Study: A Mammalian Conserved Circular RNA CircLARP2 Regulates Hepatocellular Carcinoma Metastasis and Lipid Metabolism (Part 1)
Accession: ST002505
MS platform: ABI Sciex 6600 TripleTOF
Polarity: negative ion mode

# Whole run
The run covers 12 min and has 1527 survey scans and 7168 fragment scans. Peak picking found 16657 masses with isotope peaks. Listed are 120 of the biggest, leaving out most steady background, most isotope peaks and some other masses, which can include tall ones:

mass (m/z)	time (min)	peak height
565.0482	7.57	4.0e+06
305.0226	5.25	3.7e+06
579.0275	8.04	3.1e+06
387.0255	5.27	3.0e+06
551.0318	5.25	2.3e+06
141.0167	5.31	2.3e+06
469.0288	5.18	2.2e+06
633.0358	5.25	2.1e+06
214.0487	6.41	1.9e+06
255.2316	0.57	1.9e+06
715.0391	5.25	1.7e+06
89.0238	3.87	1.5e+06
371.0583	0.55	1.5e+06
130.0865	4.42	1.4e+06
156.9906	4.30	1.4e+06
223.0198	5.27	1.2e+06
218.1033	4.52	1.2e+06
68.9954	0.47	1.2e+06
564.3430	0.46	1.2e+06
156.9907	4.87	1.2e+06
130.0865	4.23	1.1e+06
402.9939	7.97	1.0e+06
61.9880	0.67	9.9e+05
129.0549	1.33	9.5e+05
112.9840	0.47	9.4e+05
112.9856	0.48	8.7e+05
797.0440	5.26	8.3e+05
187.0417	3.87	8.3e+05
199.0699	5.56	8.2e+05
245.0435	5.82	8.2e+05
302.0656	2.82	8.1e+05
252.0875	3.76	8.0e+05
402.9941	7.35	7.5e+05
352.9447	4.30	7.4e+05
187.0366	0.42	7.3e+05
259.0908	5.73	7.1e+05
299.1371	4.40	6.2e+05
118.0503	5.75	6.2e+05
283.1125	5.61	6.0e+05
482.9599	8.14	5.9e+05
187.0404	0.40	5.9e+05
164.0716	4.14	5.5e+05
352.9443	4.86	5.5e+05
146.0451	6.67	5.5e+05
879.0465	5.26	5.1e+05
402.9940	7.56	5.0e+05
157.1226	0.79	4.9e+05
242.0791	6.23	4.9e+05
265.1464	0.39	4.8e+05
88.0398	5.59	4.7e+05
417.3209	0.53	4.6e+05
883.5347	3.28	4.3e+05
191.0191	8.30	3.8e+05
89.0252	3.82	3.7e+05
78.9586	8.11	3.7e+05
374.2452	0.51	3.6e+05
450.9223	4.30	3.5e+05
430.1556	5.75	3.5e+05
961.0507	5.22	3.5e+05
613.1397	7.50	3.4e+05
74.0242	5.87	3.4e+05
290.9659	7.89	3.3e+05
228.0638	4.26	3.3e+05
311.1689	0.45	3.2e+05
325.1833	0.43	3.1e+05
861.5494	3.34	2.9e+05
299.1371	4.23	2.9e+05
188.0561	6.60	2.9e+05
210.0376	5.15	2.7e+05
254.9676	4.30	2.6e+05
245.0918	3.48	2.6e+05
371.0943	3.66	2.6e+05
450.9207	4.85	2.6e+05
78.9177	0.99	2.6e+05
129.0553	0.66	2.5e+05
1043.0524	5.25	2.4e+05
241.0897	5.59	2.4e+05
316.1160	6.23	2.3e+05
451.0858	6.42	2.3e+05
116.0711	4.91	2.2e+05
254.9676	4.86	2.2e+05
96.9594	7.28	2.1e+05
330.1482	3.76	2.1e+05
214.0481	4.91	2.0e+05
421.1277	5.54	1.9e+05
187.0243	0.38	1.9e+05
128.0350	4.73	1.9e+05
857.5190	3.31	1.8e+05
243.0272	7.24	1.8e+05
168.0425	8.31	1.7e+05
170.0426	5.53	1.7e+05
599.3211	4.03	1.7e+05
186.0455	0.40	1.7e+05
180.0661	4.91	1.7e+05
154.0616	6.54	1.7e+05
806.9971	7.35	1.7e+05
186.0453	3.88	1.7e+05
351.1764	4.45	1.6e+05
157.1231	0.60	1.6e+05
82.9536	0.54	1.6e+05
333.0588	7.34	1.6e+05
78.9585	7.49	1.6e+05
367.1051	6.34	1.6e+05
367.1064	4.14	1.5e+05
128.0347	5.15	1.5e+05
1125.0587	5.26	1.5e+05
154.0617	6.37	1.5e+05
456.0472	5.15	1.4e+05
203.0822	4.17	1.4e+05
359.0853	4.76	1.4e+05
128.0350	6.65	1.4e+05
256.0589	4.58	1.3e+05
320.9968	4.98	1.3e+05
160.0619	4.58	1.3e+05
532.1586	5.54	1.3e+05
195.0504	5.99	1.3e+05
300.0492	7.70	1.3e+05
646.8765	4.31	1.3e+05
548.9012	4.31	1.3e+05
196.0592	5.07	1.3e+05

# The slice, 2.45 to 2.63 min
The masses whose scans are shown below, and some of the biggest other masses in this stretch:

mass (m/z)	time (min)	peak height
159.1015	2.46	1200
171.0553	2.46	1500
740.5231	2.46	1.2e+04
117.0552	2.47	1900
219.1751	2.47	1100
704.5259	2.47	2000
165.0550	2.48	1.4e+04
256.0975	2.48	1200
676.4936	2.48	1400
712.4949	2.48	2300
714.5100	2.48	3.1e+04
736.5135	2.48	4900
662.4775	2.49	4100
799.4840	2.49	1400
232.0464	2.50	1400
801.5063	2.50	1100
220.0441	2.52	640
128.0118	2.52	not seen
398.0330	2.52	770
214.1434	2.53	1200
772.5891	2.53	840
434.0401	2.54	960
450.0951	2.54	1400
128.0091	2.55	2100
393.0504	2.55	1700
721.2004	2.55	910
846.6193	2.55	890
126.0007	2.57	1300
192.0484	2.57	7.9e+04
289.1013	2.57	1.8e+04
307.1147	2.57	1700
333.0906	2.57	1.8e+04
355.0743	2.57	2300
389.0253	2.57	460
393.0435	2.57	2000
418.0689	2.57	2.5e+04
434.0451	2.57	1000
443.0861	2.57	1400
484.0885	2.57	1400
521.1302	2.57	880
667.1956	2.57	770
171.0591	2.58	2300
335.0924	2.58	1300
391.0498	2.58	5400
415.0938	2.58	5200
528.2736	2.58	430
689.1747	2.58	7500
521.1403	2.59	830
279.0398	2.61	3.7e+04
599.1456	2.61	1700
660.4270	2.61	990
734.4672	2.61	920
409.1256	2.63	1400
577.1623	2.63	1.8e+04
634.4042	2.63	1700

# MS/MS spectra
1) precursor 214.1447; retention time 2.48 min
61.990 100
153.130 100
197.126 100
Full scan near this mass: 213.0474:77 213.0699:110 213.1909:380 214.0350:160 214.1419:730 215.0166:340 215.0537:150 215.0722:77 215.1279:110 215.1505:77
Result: Best ion formula, uncertain: C11H20NO3-. This scan alone may not settle the call. Much of the strong signal is not assigned to this ion.

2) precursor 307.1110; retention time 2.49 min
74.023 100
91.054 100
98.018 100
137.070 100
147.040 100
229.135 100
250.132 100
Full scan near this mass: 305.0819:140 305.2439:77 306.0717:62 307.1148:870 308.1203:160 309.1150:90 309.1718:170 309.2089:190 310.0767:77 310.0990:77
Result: Tentatively benzylpenilloic acid, CC1(C)SC(CNC(=O)Cc2ccccc2)NC1C(=O)O (C15H20N2O3S, [M-H]-). This scan alone may not settle the call.
Annotated peaks: 74.023 = C2H4NO2-; 91.054 = C7H7-; 229.135 = C14H17N2O- loss of CH2O2S
Possible structures for C15H20N2O3S [M-H]- (probability): benzylpenilloic acid, CC1(C)SC(CNC(=O)Cc2ccccc2)NC1C(=O)O: 55%; not listed: 45%

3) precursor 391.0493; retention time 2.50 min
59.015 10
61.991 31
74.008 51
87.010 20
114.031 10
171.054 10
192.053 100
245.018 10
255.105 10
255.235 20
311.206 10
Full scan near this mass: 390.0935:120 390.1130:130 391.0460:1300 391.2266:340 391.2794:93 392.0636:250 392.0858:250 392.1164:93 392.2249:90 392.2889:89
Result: By mass alone: 87.010 C3H3O3-, 59.015 C2H3O2-.

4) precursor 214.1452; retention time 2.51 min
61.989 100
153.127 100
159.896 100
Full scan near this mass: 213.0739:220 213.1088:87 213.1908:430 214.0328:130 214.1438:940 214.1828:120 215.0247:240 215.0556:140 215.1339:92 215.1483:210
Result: Best ion formula, uncertain: C11H20NO3-. Much of the strong signal is not assigned to this ion.

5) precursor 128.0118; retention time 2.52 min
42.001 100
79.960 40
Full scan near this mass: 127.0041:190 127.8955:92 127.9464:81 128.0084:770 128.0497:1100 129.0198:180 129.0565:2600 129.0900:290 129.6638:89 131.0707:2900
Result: The ion is C3H2N3O3-. Much of the strong signal is not assigned to this ion.

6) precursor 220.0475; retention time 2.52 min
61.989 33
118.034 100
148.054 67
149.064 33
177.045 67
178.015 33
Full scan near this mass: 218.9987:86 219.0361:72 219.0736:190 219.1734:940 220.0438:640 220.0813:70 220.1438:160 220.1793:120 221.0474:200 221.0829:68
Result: Best ion formula, uncertain: C8H6N5O3-. This scan alone may not settle the call. Much of the strong signal is not assigned to this ion.

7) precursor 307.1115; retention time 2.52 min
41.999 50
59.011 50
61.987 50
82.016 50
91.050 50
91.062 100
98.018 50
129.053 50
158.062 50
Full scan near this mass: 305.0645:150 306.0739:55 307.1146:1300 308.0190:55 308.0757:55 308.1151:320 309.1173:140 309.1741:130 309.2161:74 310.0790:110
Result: Best ion formula, uncertain: C15H19N2O3S-. This scan alone may not settle the call.
Annotated peaks: 41.999 = CNO-; 91.050 = C2H7N2O2-; 158.062 = C10H8NO-

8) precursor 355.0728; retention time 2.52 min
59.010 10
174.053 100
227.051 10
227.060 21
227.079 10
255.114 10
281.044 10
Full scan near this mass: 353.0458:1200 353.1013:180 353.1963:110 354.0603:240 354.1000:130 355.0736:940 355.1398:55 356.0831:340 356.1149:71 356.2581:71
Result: Likely Penicillin G, CC1(C)SC2C(NC(=O)Cc3ccccc3)C(=O)N2C1C(=O)O or a close isomer (C16H18N2O4S, [M+Na-2H]-). Another ion of the same compound would help confirm this.
Annotated peaks: 174.053 = C8H9NNaO2-; 227.079 = C11H12N2NaO2-; 255.114 = C15H15N2O2- loss of CHNaO2S

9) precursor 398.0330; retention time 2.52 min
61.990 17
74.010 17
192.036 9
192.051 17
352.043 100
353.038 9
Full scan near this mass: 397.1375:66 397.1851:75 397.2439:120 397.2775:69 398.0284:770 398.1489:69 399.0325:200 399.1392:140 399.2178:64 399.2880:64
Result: Unknown.

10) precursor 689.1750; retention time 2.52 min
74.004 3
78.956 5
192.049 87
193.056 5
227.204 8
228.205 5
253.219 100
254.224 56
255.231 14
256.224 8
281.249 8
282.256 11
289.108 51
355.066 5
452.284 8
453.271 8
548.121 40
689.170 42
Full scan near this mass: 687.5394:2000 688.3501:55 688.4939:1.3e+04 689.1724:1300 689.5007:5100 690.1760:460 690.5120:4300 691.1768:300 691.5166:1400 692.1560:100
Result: The ion is C32H34N4NaO8S2-. Another ion of the same compound would help confirm this. The spectrum may be mixed.

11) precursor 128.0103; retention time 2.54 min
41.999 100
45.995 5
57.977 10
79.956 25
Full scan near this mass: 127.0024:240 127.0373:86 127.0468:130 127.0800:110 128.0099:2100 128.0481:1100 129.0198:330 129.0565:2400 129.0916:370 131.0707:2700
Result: The ion is C3H2N3O3-.
Annotated peaks: 41.999 = CNO- loss of C2H2N2O2

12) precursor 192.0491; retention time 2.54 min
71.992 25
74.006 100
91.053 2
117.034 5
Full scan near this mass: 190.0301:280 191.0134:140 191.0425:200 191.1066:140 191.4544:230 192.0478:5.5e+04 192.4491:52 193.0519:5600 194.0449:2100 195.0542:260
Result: Ion C10H10NOS-, likely [M-H]- of C10H11NOS; structure open. Likely class: Benzene and substituted derivatives.
Annotated peaks: 71.992 = C2H2NS-; 74.006 = C2H4NS-; 117.034 = C8H5O- loss of C2H5NS
Possible structures for C10H11NOS [M-H]- (probability): N-ethanethioyl-2-phenylacetamide, CC(=S)NC(=O)Cc1ccccc1: 20%; O=C(Cc1ccccc1)NC=CS (in silico): 10%; not listed: 70%

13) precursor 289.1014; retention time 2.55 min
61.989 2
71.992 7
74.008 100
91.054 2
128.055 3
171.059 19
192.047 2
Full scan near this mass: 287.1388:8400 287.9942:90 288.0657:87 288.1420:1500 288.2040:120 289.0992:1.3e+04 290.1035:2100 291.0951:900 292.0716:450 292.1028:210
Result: Ion C15H17N2O2S-, likely [M-H]- of C15H18N2O2S; structure open.
Annotated peaks: 71.992 = C2H2NS-; 74.008 = C2H4NS-; 171.059 = C7H11N2OS-
Possible structures for C15H18N2O2S [M-H]- (probability): CC1(C)CN2C(=O)C(NC(=O)Cc3ccccc3)C2S1 (in silico): 20%; not listed: 80%

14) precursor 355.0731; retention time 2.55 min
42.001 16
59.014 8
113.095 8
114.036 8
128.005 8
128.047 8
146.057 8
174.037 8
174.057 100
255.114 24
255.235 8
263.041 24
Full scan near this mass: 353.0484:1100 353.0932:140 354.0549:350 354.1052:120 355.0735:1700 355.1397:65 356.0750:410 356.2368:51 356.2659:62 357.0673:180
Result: The ion is C16H16N2NaO4S-. Another ion of the same compound would help confirm this.

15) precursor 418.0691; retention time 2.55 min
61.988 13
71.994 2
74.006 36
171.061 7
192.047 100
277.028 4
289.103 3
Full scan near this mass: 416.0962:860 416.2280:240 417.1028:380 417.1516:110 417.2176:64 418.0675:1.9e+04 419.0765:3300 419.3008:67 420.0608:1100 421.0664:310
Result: Formula candidates: C16H15F3N3O5S-, score 0.35.

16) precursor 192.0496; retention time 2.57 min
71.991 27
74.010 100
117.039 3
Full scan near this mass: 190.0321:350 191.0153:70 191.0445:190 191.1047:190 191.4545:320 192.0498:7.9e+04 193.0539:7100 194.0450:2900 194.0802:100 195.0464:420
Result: The ion is C10H10NOS-. This scan alone may not settle the call. Much of the strong signal is not assigned to this ion.

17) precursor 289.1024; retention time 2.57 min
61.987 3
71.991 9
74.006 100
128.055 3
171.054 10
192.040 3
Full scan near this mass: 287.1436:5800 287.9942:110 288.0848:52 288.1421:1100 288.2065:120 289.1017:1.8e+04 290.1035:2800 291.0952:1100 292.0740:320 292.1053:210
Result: Ion C15H17N2O2S-, likely [M-H]- of C15H18N2O2S; structure open.
Annotated peaks: 71.991 = C2H2NS-; 74.006 = C2H4NS-
Possible structures for C15H18N2O2S [M-H]- (probability): CC1(C)CN2C(=O)C(NC(=O)Cc3ccccc3)C2S1 (in silico): 20%; CC1SC2C(NC(=O)Cc3ccccc3)C(=O)N2C1C: 3%; not listed: 77%

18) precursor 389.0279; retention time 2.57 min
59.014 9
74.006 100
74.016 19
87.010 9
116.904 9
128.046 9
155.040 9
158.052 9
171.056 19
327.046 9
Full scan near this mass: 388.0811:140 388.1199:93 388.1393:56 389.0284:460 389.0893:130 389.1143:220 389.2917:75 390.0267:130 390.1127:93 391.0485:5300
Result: By mass alone: 87.010 C3H3O3-, 59.014 C2H3O2-. The spectrum may be mixed.

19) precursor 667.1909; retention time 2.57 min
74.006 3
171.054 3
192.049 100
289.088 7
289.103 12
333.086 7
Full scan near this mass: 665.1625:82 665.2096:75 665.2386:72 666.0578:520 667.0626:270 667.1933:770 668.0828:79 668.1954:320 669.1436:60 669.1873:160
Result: The ion is C32H35N4O8S2-. Likely class: Peptidomimetics.

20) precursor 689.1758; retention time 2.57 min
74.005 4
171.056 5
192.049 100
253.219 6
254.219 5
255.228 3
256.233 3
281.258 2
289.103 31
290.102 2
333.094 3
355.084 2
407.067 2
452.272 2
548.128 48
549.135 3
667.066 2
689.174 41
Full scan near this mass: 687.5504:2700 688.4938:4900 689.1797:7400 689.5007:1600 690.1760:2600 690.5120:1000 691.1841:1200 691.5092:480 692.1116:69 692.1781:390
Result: The ion is C32H34N4NaO8S2-. Another ion of the same compound would help confirm this.

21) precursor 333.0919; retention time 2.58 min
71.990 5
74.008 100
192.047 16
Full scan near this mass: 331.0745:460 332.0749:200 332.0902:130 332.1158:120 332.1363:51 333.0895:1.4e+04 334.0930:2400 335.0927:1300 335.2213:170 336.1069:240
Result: Comes out with scan 8, and together they fit one molecule, C16H18N2O4S, as [M+Na-2H]- there and [M-H]- here. Penicillin G, CC1(C)SC2C(NC(=O)Cc3ccccc3)C(=O)N2C1C(=O)O or a close isomer (C16H18N2O4S, [M-H]-). Likely class: Peptidomimetics.
Annotated peaks: 74.008 = C2H4NS-; 192.047 = C10H10NOS-

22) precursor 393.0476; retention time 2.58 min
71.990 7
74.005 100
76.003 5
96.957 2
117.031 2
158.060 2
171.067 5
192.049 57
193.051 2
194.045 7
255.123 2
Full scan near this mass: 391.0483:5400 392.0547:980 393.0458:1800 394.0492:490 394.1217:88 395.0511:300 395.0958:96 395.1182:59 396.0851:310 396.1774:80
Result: Formula candidates: C11H14N4O10P-, score 0.13.

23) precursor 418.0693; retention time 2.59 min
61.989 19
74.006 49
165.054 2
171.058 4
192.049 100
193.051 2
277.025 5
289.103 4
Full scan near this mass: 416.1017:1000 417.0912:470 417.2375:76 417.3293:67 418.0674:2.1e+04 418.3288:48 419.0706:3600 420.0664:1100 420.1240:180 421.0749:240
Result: Formula candidates: C16H15F3N3O5S-, score 0.36.

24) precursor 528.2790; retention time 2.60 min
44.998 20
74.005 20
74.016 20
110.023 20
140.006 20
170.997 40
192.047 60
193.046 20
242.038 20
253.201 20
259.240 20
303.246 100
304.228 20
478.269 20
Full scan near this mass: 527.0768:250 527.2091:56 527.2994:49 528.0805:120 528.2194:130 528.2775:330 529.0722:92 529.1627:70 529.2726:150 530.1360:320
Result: Best ion formula, uncertain: C26H43NO8P-. This scan alone may not settle the call. The spectrum may be mixed.

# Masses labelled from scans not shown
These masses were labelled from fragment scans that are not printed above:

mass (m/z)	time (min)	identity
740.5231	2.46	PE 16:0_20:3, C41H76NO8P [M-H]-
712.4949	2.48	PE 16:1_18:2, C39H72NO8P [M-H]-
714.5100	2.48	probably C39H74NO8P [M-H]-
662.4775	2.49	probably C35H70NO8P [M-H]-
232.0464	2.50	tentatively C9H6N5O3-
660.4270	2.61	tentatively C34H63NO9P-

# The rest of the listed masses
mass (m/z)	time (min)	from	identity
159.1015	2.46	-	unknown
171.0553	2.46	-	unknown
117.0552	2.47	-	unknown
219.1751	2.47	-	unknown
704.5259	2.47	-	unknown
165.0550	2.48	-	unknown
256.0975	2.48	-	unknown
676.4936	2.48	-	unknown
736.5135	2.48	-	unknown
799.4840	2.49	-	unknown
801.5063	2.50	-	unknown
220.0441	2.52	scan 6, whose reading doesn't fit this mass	unknown
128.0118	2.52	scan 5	probably C3H2N3O3- (the spectrum may be mixed) (not in the survey scan, so doubtful)
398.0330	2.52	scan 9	unknown
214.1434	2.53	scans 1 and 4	tentatively C11H20NO3- (the spectrum may be mixed)
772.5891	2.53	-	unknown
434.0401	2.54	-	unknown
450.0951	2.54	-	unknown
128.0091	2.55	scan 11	C3H2N3O3-
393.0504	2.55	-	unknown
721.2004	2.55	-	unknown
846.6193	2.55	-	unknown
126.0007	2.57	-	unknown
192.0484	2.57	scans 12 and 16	probably C10H11NOS [M-H]-
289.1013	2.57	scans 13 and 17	probably C15H18N2O2S [M-H]-
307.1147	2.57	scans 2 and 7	tentatively benzylpenilloic acid, C15H20N2O3S [M-H]-
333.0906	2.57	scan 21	Penicillin G or an isomer, C16H18N2O4S [M-H]-
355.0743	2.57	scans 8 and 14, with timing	probably [M+Na-2H]- of the molecule that gives 333.0906 (Penicillin G or an isomer)
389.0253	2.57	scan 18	unknown
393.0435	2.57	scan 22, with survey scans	probably an isotope peak of 391.0498
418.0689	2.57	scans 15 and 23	unknown
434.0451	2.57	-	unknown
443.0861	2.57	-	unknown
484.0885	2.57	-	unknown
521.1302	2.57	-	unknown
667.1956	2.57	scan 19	C32H35N4O8S2-
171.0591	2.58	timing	probably an in-source fragment of the molecule that gives 289.1013 (C15H18N2O2S)
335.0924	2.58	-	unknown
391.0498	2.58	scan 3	unknown
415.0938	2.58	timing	probably [M-H+CH3COONa]- of the molecule that gives 333.0906 (Penicillin G or an isomer)
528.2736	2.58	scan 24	tentatively C26H43NO8P- (the spectrum may be mixed)
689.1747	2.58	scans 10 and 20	probably C32H34N4NaO8S2- (the spectrum may be mixed)
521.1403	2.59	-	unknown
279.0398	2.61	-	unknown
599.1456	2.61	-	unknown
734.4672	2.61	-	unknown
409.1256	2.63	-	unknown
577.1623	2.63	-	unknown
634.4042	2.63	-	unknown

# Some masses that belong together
- At 2.57 min, 3 masses probably come from one molecule, Penicillin G or an isomer (C16H18N2O4S): 333.0906 [M-H]-, 355.0743 [M+Na-2H]- and 415.0938 [M-H+CH3COONa]-.
- At 2.57 min, 2 masses probably come from one molecule, C15H18N2O2S: 289.1013 [M-H]- and 171.0591 fragment.